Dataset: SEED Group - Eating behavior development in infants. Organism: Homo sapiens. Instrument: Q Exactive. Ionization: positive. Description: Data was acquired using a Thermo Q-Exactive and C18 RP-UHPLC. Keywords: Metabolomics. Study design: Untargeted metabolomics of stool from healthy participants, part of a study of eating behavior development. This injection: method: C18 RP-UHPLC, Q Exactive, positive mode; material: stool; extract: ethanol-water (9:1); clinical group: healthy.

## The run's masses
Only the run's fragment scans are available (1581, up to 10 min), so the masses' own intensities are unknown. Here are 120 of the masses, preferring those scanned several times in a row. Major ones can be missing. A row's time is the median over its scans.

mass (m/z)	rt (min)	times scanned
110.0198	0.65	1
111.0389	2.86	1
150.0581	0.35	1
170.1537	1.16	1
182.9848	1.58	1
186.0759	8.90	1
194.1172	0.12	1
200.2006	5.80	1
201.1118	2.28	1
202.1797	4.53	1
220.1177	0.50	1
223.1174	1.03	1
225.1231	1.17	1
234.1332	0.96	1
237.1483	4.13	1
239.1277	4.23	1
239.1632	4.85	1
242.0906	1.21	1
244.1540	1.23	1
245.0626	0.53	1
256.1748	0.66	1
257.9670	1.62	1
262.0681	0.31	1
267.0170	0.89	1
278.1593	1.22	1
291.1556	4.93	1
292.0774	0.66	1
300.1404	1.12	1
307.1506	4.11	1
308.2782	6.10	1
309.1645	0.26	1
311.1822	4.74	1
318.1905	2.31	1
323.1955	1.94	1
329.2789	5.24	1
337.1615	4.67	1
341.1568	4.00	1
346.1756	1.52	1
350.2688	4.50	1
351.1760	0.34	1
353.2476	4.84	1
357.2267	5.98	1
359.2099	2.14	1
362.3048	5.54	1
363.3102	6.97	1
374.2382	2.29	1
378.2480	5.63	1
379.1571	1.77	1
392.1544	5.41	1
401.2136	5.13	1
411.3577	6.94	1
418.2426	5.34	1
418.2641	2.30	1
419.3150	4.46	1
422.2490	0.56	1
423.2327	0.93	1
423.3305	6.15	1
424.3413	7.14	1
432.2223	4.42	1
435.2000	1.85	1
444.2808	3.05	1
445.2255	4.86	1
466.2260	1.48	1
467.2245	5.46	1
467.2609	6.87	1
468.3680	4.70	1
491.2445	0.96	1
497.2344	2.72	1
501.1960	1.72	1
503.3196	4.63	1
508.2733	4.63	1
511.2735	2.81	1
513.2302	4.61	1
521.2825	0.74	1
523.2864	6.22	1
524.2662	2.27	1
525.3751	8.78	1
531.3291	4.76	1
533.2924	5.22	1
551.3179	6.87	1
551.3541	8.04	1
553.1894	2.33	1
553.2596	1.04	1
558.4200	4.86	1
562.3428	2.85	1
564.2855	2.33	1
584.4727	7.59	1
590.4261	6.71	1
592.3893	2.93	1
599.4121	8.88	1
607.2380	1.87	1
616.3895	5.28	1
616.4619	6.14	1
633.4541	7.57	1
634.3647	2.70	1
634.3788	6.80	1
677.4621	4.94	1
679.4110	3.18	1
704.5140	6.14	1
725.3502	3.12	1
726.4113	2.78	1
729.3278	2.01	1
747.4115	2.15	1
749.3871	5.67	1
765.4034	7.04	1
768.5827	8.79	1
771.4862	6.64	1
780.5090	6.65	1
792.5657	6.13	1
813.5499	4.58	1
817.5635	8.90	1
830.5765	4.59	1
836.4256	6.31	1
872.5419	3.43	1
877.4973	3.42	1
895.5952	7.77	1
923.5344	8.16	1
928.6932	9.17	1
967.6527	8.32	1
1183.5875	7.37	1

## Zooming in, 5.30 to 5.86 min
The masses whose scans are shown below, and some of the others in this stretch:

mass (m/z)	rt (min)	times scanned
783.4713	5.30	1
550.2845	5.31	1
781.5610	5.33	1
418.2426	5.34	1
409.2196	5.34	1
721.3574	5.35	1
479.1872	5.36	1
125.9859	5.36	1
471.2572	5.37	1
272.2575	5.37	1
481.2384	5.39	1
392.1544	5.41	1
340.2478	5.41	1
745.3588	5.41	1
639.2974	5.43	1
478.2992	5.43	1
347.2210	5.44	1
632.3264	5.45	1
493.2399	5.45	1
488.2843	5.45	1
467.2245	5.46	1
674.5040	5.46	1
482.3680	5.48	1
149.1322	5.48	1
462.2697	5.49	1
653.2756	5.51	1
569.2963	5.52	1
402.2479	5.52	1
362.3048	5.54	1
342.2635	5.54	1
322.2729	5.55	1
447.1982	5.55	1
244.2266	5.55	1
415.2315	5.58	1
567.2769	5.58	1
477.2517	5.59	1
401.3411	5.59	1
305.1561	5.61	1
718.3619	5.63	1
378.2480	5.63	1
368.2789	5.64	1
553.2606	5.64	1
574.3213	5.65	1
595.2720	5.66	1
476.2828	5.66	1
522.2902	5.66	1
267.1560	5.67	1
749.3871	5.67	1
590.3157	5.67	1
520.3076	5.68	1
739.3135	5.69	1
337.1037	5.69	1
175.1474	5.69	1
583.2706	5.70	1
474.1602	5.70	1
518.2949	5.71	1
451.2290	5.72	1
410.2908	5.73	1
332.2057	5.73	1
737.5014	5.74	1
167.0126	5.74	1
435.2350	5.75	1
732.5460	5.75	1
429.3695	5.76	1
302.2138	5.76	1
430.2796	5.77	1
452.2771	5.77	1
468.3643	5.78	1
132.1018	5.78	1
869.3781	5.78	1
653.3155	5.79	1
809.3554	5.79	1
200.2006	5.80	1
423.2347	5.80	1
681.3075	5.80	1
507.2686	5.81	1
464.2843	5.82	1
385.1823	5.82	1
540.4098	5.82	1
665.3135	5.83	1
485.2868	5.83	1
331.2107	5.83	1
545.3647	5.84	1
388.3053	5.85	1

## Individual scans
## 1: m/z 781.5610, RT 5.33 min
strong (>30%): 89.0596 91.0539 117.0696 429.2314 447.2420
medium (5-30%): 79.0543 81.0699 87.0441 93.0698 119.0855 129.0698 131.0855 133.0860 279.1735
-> Ion formula C48H77O8+; adduct and structure open. This scan alone may not settle the call. Estimated probability 0.97.
Peak formulas, by exact mass:
279.1735 = C20H23O+
131.0855 = C10H11+
129.0698 = C10H9+
119.0855 = C9H11+
117.0696 = C9H9+
93.0698 = C7H9+
91.0539 = C7H7+
87.0441 = C4H7O2+
81.0699 = C6H9+
79.0543 = C6H7+
Possible structures for C24H38O4 [2M+H]+ (probability):
CC(CCC(=O)O)C1CCC2C3CC(=O)C4CC(O)CCC4(C)C3CCC12C: 8%
3a,7k-chenodeoxy-cholic-acid, CC(CCC(=O)O)C1CCC2C3C(=O)CC4CC(O)CCC4(C)C3CCC12C: 8%
none of these: 84%

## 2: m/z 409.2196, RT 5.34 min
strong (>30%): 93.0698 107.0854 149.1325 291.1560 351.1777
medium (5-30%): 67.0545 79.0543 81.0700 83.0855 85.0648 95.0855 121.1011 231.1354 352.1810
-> Likely formula C20H34O7 ([M+Na]+, ion C20H34NaO7+). This scan alone may not settle the call. Estimated probability 0.90.
Peak formulas, by exact mass:
351.1777 = C17H28NaO6+
291.1560 = C15H24NaO4+
231.1354 = C13H20NaO2+
149.1325 = C11H17+
121.1011 = C9H13+
107.0854 = C8H11+
95.0855 = C7H11+
93.0698 = C7H9+
85.0648 = C5H9O+
83.0855 = C6H11+
81.0700 = C6H9+
79.0543 = C6H7+
67.0545 = C5H7+

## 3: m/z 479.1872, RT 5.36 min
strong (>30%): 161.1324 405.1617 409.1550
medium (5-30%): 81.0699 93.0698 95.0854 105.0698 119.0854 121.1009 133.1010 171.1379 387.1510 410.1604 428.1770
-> Small ions: 171.1379 C10H19O2+, 161.1324 C12H17+, 121.1009 C9H13+, 119.0854 C9H11+, 105.0698 C8H9+, 95.0854 C7H11+, 93.0698 C7H9+, 81.0699 C6H9+. No formula scored well. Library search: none.

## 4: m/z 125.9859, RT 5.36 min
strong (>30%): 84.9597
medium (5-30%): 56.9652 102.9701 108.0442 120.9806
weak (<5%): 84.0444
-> Likely calcium adduct ion: CaC3H4NO2+. Estimated probability 0.65.

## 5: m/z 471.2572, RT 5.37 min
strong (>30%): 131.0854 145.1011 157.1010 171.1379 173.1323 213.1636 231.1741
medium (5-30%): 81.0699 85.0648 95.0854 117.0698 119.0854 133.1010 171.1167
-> Tentative composition C24H39O9+. Estimated probability 0.62.
Peak formulas, by exact mass:
231.1741 = C16H23O+
213.1636 = C16H21+
173.1323 = C13H17+
171.1379 = C10H19O2+
171.1167 = C13H15+
157.1010 = C12H13+
145.1011 = C11H13+
131.0854 = C10H11+
119.0854 = C9H11+
117.0698 = C9H9+
95.0854 = C7H11+
85.0648 = C5H9O+
81.0699 = C6H9+

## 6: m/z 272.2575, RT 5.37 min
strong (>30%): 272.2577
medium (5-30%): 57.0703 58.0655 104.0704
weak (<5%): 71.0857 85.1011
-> [M+H]+ of C16H33NO2; probably 2-(Dodecyldimethylammonio)acetate, CCCCCCCCCCCC[N+](C)(C)CC(=O)[O-] or a near isomer. Estimated probability 0.82.
Peak formulas, by exact mass:
272.2577 = C16H34NO2+ (precursor)
104.0704 = C4H10NO2+
85.1011 = C6H13+
71.0857 = C5H11+
58.0655 = C3H8N+
57.0703 = C4H9+

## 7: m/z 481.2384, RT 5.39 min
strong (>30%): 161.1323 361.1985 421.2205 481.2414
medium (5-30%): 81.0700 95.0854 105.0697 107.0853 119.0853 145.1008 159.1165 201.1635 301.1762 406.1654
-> Tentative composition C23H38NaO9+. Estimated probability 0.59.
Peak formulas, by exact mass:
481.2414 = C23H38NaO9+ (precursor)
361.1985 = C19H30NaO5+
301.1762 = C17H26NaO3+
201.1635 = C15H21+
161.1323 = C12H17+
159.1165 = C12H15+
145.1008 = C11H13+
119.0853 = C9H11+
107.0853 = C8H11+
105.0697 = C8H9+
95.0854 = C7H11+
81.0700 = C6H9+

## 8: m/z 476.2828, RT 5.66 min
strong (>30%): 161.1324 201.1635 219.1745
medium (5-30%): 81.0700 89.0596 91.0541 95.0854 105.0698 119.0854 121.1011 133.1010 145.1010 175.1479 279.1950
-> Tentative composition C21H43NNaO9+. Another ion of the same compound would help confirm this. Estimated probability 0.83.
Peak formulas, by exact mass:
219.1745 = C15H23O+
201.1635 = C15H21+
175.1479 = C13H19+
161.1324 = C12H17+
145.1010 = C11H13+
121.1011 = C9H13+
119.0854 = C9H11+
105.0698 = C8H9+
95.0854 = C7H11+
91.0541 = C7H7+
89.0596 = C4H9O2+
81.0700 = C6H9+

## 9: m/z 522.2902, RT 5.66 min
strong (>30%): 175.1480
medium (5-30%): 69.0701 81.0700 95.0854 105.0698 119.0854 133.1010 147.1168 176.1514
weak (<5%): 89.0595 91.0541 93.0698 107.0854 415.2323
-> Likely formula C24H40O11 ([M+NH4]+, ion C24H44NO11+). Estimated probability 0.77.
Peak formulas, by exact mass:
175.1480 = C13H19+
147.1168 = C11H15+
119.0854 = C9H11+
105.0698 = C8H9+
95.0854 = C7H11+
91.0541 = C7H7+
81.0700 = C6H9+
69.0701 = C5H9+

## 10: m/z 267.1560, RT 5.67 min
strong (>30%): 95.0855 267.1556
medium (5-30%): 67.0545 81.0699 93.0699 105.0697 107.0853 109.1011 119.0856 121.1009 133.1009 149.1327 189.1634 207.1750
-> Tentative composition C13H24NaO4+. Another ion of the same compound would help confirm this. Estimated probability 0.87.
Peak formulas, by exact mass:
267.1556 = C13H24NaO4+ (precursor)
149.1327 = C11H17+
121.1009 = C9H13+
119.0856 = C9H11+
109.1011 = C8H13+
107.0853 = C8H11+
105.0697 = C8H9+
95.0855 = C7H11+
93.0699 = C7H9+
81.0699 = C6H9+
67.0545 = C5H7+

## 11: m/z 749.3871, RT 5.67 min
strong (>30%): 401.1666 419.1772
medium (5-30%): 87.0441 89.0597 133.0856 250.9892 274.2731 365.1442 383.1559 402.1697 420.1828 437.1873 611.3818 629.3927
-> Small ions: 89.0597 C4H9O2+, 87.0441 C4H7O2+. No formula scored well. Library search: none.

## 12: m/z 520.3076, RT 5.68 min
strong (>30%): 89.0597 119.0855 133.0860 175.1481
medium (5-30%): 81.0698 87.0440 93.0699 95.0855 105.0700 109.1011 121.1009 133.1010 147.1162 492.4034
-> Tentative composition C23H47NNaO10+. Another ion of the same compound would help confirm this. Estimated probability 0.87.
Peak formulas, by exact mass:
175.1481 = C13H19+
147.1162 = C11H15+
121.1009 = C9H13+
119.0855 = C9H11+
109.1011 = C8H13+
105.0700 = C8H9+
95.0855 = C7H11+
93.0699 = C7H9+
89.0597 = C4H9O2+
87.0440 = C4H7O2+
81.0698 = C6H9+

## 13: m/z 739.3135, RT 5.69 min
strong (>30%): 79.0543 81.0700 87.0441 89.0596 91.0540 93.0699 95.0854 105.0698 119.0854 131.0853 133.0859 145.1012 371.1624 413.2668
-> Small ions: 145.1012 C11H13+, 131.0853 C10H11+, 119.0854 C9H11+, 105.0698 C8H9+, 95.0854 C7H11+, 93.0699 C7H9+, 91.0540 C7H7+, 89.0596 C4H9O2+, 87.0441 C4H7O2+, 81.0700 C6H9+, 79.0543 C6H7+. Tentative formulas, best first: C29H56O19P+ 0.26; C31H51N2O18+ 0.23; C36H51O16+ 0.16. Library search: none.

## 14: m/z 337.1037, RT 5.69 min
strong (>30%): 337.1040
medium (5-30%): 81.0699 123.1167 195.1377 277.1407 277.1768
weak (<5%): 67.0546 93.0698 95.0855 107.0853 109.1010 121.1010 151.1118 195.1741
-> Ion formula C18H18NaO5+; adduct and structure open. Another ion of the same compound would help confirm this.

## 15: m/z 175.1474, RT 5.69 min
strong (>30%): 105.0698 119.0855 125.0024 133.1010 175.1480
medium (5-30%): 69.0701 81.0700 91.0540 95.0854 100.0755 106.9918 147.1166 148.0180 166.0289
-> Precursor loses C2H4 to 147.1166, C4H8 to 119.0855. Small ions: 147.1166 C11H15+, 119.0855 C9H11+, 105.0698 C8H9+, 95.0854 C7H11+, 91.0540 C7H7+, 81.0700 C6H9+, 69.0701 C5H9+. No formula scored well. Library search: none.

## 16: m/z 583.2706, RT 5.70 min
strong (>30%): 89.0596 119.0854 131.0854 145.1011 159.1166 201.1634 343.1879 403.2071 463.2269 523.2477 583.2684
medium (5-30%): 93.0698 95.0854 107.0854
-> Likely formula C27H44O12 ([M+Na]+, ion C27H44NaO12+). Another ion of the same compound would help confirm this. Estimated probability 0.84.
Peak formulas, by exact mass:
583.2684 = C27H44NaO12+ (precursor)
403.2071 = C21H32NaO6+
343.1879 = C19H28NaO4+
201.1634 = C15H21+
159.1166 = C12H15+
145.1011 = C11H13+
131.0854 = C10H11+
119.0854 = C9H11+
107.0854 = C8H11+
95.0854 = C7H11+
93.0698 = C7H9+
89.0596 = C4H9O2+

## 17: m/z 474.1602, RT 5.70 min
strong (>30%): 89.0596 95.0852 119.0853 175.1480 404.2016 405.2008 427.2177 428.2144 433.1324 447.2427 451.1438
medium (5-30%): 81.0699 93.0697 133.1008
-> Small ions: 119.0853 C9H11+, 95.0852 C7H11+, 93.0697 C7H9+, 89.0596 C4H9O2+, 81.0699 C6H9+. No formula scored well. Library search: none.

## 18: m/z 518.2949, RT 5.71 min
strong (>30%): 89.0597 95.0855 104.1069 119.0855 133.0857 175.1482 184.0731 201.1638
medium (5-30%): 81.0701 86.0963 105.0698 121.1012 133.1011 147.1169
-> Small ions: 147.1169 C11H15+, 121.1012 C9H13+, 119.0855 C9H11+, 105.0698 C8H9+, 104.1069 C5H14NO+, 95.0855 C7H11+, 89.0597 C4H9O2+, 86.0963 C5H12N+, 81.0701 C6H9+. No formula scored well. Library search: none.

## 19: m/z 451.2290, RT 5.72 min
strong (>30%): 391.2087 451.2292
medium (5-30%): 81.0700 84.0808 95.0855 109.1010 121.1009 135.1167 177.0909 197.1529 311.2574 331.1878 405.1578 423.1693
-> Precursor loses C2H4O2 to 391.2087. Small ions: 135.1167 C10H15+, 121.1009 C9H13+, 109.1010 C8H13+, 95.0855 C7H11+, 84.0808 C5H10N+, 81.0700 C6H9+. No formula scored well. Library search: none.

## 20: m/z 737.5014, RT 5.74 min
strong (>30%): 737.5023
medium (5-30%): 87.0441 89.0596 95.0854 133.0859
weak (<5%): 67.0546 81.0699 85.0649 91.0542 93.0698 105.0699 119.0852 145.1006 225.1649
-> Likely PPG (12), CC(O)COC(C)COC(C)COC(C)COC(C)COC(C)COC(C)COC(C)COC(C)COC(C)COC(C)COC(C)CO (C36H74O13, [M+Na]+). Another ion of the same compound would help confirm this. Estimated probability 0.76.
Peak formulas, by exact mass:
737.5023 = C36H74NaO13+ (precursor)
145.1006 = C11H13+
119.0852 = C9H11+
105.0699 = C8H9+
95.0854 = C7H11+
93.0698 = C7H9+
91.0542 = C7H7+
89.0596 = C4H9O2+ (*COC(C)CO)
87.0441 = C4H7O2+
85.0649 = C5H9O+
81.0699 = C6H9+
67.0546 = C5H7+

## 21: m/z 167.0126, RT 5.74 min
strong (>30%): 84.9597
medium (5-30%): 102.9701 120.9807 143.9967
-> Likely inorganic or metal-containing ion. Estimated probability 0.80.

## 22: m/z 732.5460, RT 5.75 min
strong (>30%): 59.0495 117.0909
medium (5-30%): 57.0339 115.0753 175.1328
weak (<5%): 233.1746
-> Comes out with scan 20, and together they fit one molecule, C36H74O13, as [M+Na]+ there and [M+NH4]+ here. Best structure, with high confidence: PPG (12), CC(O)COC(C)COC(C)COC(C)COC(C)COC(C)COC(C)COC(C)COC(C)COC(C)COC(C)COC(C)CO (C36H74O13, [M+NH4]+). Estimated probability 0.95. Likely class: Organooxygen compounds.
Peak formulas, by exact mass:
175.1328 = C9H19O3+
117.0909 = C6H13O2+
115.0753 = C6H11O2+
59.0495 = C3H7O+
57.0339 = C3H5O+
Possible structures for C36H74O13 [M+NH4]+ (probability):
PPG (12), CC(O)COC(C)COC(C)COC(C)COC(C)COC(C)COC(C)COC(C)COC(C)COC(C)COC(C)COC(C)CO: 95%
none of these: 5%

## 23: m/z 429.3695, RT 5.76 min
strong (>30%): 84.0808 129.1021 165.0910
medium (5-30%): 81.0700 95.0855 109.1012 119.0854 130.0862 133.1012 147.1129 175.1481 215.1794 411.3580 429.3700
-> Precursor loses H2O to 411.3580. Tentative formulas, best first: C24H49N2O4+ 0.82. If right, neutral C24H48N2O4, [M+H]+. Assuming C24H49N2O4+: assigned ions: 411.3580 C24H47N2O3+, 215.1794 C16H23+, 175.1481 C13H19+, 165.0910 C10H13O2+, 147.1129 C6H15N2O2+, 130.0862 C6H12NO2+, 129.1021 C6H13N2O+, 119.0854 C9H11+, 109.1012 C8H13+, 95.0855 C7H11+, 84.0808 C5H10N+, 81.0700 C6H9+. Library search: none.

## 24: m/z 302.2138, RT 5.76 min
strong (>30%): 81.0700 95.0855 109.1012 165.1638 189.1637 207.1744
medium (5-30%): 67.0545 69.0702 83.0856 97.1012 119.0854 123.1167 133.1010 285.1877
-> Tentative composition C16H32NO2S+. Estimated probability 0.81.
Peak formulas, by exact mass:
285.1877 = C16H29O2S+
207.1744 = C14H23O+
189.1637 = C14H21+
165.1638 = C12H21+
123.1167 = C9H15+
119.0854 = C9H11+
109.1012 = C8H13+
97.1012 = C7H13+
95.0855 = C7H11+
83.0856 = C6H11+
81.0700 = C6H9+
69.0702 = C5H9+
67.0545 = C5H7+

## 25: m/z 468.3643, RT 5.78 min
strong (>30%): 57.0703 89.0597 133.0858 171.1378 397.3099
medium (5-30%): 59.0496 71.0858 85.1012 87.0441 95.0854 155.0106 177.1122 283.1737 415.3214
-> Small ions: 171.1378 C10H19O2+, 95.0854 C7H11+, 89.0597 C4H9O2+, 87.0441 C4H7O2+, 85.1012 C6H13+, 71.0858 C5H11+, 59.0496 C3H7O+, 57.0703 C4H9+. No formula scored well. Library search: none.

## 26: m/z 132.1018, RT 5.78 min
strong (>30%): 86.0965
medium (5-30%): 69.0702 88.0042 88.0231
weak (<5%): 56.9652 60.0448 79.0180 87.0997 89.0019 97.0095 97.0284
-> Tentatively Leucine, CC(C)CC(N)C(=O)O or a related isomer (C6H13NO2, [M+H]+). Estimated probability 0.50.
Peak formulas, by exact mass:
86.0965 = C5H12N+
69.0702 = C5H9+

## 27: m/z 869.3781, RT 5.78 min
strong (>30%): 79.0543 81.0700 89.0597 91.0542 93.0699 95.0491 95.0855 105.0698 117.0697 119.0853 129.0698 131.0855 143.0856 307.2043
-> Tentative composition C40H62NaO19+. The call may need more than this one scan. Estimated probability 0.71.
Peak formulas, by exact mass:
307.2043 = C22H27O+
143.0856 = C11H11+
131.0855 = C10H11+
129.0698 = C10H9+
119.0853 = C9H11+
117.0697 = C9H9+
105.0698 = C8H9+
95.0855 = C7H11+
95.0491 = C6H7O+
93.0699 = C7H9+
91.0542 = C7H7+
89.0597 = C4H9O2+
81.0700 = C6H9+
79.0543 = C6H7+

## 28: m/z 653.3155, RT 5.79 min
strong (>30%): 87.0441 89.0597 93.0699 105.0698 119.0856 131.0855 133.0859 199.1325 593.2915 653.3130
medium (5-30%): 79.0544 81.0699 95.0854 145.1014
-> Tentative formulas, best first: C33H49O13+ 0.77. If right, neutral C33H48O13, [M+H]+. Assuming C33H49O13+: peaks explained: 199.1325 C11H19O3+, 145.1014 C11H13+, 131.0855 C10H11+, 119.0856 C9H11+, 105.0698 C8H9+, 95.0854 C7H11+, 93.0699 C7H9+, 89.0597 C4H9O2+, 87.0441 C4H7O2+, 81.0699 C6H9+, 79.0544 C6H7+. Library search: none.

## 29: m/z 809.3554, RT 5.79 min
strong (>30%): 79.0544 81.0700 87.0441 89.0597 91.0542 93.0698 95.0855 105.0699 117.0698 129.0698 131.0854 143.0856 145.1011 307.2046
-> Small ions: 145.1011 C11H13+, 143.0856 C11H11+, 131.0854 C10H11+, 129.0698 C10H9+, 117.0698 C9H9+, 105.0699 C8H9+, 95.0855 C7H11+, 93.0698 C7H9+, 91.0542 C7H7+, 89.0597 C4H9O2+, 87.0441 C4H7O2+, 81.0700 C6H9+, 79.0544 C6H7+. No formula scored well. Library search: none.

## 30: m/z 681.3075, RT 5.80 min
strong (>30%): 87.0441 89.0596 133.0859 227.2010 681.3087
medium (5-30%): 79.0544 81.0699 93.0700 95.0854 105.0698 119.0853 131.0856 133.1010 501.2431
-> Precursor loses C6H12O6 to 501.2431. Small ions: 131.0856 C10H11+, 119.0853 C9H11+, 105.0698 C8H9+, 95.0854 C7H11+, 93.0700 C7H9+, 89.0596 C4H9O2+, 87.0441 C4H7O2+, 81.0699 C6H9+, 79.0544 C6H7+. Tentative formulas, best first: C29H49N2O16+ 0.28. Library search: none.

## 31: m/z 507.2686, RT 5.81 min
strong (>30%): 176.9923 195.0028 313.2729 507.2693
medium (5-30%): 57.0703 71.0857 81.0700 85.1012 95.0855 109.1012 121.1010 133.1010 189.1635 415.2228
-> Likely the lipid LPG 16:0 (C22H45O9P, [M+Na]+). Estimated probability 0.84.
Peak formulas, by exact mass:
507.2693 = C22H45NaO9P+ (precursor)
313.2729 = C19H37O3+
195.0028 = C3H9NaO6P+
189.1635 = C14H21+
176.9923 = C3H7NaO5P+
121.1010 = C9H13+
109.1012 = C8H13+
95.0855 = C7H11+
85.1012 = C6H13+
81.0700 = C6H9+
71.0857 = C5H11+
57.0703 = C4H9+

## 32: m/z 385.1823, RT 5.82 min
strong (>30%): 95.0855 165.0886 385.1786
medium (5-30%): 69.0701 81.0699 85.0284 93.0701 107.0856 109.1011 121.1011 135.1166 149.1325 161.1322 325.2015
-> Small ions: 161.1322 C12H17+, 149.1325 C11H17+, 135.1166 C10H15+, 121.1011 C9H13+, 109.1011 C8H13+, 107.0856 C8H11+, 95.0855 C7H11+, 93.0701 C7H9+, 85.0284 C4H5O2+, 81.0699 C6H9+, 69.0701 C5H9+. Tentative formulas, best first: C17H30NaO8+ 0.22. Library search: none.

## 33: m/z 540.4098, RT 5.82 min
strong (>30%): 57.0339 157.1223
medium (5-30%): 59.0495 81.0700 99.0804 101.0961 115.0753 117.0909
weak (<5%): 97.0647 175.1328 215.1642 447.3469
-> Likely formula C27H54O9 ([M+NH4]+, ion C27H58NO9+). Estimated probability 0.89.
Peak formulas, by exact mass:
157.1223 = C9H17O2+
117.0909 = C6H13O2+
115.0753 = C6H11O2+
101.0961 = C6H13O+
99.0804 = C6H11O+
81.0700 = C6H9+
59.0495 = C3H7O+
57.0339 = C3H5O+
Possible structures for C27H54O9 [M+NH4]+ (probability):
C=CCOCC(C)OCC(C)OCC(C)OCC(C)OCC(C)OCC(C)OCC(C)OCC(C)O (in silico): 19%
C=CCOC(C)COC(C)COC(C)COC(C)COC(C)COC(C)COC(C)COC(C)CO (in silico): 3%
none of these: 78%

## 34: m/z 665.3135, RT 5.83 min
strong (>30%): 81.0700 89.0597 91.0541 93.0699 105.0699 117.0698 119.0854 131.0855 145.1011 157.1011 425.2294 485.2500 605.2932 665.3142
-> Likely formula C32H50O13 ([M+Na]+, ion C32H50NaO13+). Another ion of the same compound would help confirm this. Estimated probability 0.78.
Peak formulas, by exact mass:
665.3142 = C32H50NaO13+ (precursor)
605.2932 = C30H46NaO11+
485.2500 = C26H38NaO7+
425.2294 = C24H34NaO5+
157.1011 = C12H13+
145.1011 = C11H13+
131.0855 = C10H11+
119.0854 = C9H11+
117.0698 = C9H9+
105.0699 = C8H9+
93.0699 = C7H9+
91.0541 = C7H7+
89.0597 = C4H9O2+
81.0700 = C6H9+

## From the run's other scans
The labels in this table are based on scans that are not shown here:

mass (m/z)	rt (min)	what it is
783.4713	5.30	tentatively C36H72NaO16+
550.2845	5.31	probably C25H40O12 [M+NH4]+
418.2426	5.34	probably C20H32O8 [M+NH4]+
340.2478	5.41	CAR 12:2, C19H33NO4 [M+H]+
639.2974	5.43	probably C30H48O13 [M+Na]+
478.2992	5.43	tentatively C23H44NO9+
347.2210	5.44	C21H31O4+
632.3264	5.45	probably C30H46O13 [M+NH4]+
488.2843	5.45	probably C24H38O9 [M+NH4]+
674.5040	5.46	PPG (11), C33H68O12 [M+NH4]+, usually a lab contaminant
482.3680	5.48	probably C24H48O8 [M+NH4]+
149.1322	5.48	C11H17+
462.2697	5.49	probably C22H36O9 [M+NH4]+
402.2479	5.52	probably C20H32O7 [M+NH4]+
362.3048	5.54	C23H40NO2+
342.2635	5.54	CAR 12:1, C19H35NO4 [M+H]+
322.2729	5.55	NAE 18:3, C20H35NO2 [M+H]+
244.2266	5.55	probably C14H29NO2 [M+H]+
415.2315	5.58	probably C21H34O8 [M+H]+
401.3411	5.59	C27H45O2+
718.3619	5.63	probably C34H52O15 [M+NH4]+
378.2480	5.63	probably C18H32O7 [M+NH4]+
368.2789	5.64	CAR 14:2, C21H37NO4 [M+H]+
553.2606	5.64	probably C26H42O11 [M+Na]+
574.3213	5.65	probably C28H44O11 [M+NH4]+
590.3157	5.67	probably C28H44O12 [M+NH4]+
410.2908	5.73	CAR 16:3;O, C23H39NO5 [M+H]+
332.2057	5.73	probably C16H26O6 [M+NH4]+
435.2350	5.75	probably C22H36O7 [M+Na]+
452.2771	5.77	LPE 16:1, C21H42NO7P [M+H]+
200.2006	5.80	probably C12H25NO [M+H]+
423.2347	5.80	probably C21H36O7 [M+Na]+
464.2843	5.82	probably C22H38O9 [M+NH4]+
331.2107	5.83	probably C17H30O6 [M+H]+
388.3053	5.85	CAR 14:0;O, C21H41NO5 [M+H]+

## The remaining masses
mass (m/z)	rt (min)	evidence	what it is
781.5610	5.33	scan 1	probably C48H77O8+
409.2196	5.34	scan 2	probably C20H34O7 [M+Na]+
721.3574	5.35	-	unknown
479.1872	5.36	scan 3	unknown
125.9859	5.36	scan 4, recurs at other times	probably a calcium adduct ion (perhaps background, or a peak's tail)
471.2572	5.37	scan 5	tentatively C24H39O9+
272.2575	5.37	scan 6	likely 2-(Dodecyldimethylammonio)acetate or an isomer, C16H33NO2 [M+H]+, usually a lab contaminant
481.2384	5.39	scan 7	tentatively C23H38NaO9+
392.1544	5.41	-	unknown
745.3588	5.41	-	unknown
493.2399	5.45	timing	probably [M+Na]+ of the molecule that gives 488.2843 (C24H38O9)
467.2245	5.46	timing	probably [M+Na]+ of the molecule that gives 462.2697 (C22H36O9)
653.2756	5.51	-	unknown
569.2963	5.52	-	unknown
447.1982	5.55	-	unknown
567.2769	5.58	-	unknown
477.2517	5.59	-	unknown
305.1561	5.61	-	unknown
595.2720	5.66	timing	probably [M+Na]+ of the molecule that gives 590.3157 (C28H44O12)
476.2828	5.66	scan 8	tentatively C21H43NNaO9+
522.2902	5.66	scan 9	probably C24H40O11 [M+NH4]+
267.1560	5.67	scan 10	tentatively C13H24NaO4+
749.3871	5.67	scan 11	unknown
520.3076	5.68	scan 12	tentatively C23H47NNaO10+
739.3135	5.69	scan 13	unknown
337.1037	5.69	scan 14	probably C18H18NaO5+
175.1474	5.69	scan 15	unknown
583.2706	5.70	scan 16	probably C27H44O12 [M+Na]+
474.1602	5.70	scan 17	unknown
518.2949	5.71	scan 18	unknown
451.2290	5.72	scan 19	unknown
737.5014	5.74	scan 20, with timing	probably [M+Na]+ of the molecule that gives 732.5460 (PPG (12)), usually a lab contaminant
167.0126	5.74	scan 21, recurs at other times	probably an inorganic or metal-containing ion (perhaps background, or a peak's tail)
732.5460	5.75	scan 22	PPG (12), C36H74O13 [M+NH4]+, usually a lab contaminant
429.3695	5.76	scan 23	unknown
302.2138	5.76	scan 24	tentatively C16H32NO2S+
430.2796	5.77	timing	probably [M+NH4]+ of the molecule that gives 435.2350 (C22H36O7)
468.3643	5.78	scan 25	unknown
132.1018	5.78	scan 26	tentatively Leucine or an isomer, C6H13NO2 [M+H]+
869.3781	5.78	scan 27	tentatively C40H62NaO19+
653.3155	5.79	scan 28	unknown
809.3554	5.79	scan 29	unknown
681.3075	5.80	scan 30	unknown
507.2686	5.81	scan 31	likely LPG 16:0, C22H45O9P [M+Na]+
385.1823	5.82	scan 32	unknown
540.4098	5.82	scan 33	probably C27H54O9 [M+NH4]+
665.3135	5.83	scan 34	probably C32H50O13 [M+Na]+
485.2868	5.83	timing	probably [M+H]+ of the molecule that gives 507.2686 (likely LPG 16:0)
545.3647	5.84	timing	probably [M+Na]+ of the molecule that gives 540.4098 (C27H54O9)

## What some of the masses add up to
- At 5.45 min, 2 masses probably come from one molecule, C24H38O9: 488.2843 [M+NH4]+ and 493.2399 [M+Na]+.
- At 5.49 min, 2 masses probably come from one molecule, C22H36O9: 462.2697 [M+NH4]+ and 467.2245 [M+Na]+.
- At 5.67 min, 2 masses probably come from one molecule, C28H44O12: 590.3157 [M+NH4]+ and 595.2720 [M+Na]+.
- At 5.75 min, 2 masses probably come from one molecule, C22H36O7: 435.2350 [M+Na]+ and 430.2796 [M+NH4]+.
- At 5.75 min, 2 masses probably come from one molecule, PPG (12) (C36H74O13), usually a lab contaminant: 732.5460 [M+NH4]+ and 737.5014 [M+Na]+.
- At 5.81 min, 2 masses probably come from one molecule, likely LPG 16:0 (C22H45O9P): 507.2686 [M+Na]+ and 485.2868 [M+H]+.
- At 5.82 min, 2 masses probably come from one molecule, C27H54O9: 540.4098 [M+NH4]+ and 545.3647 [M+Na]+.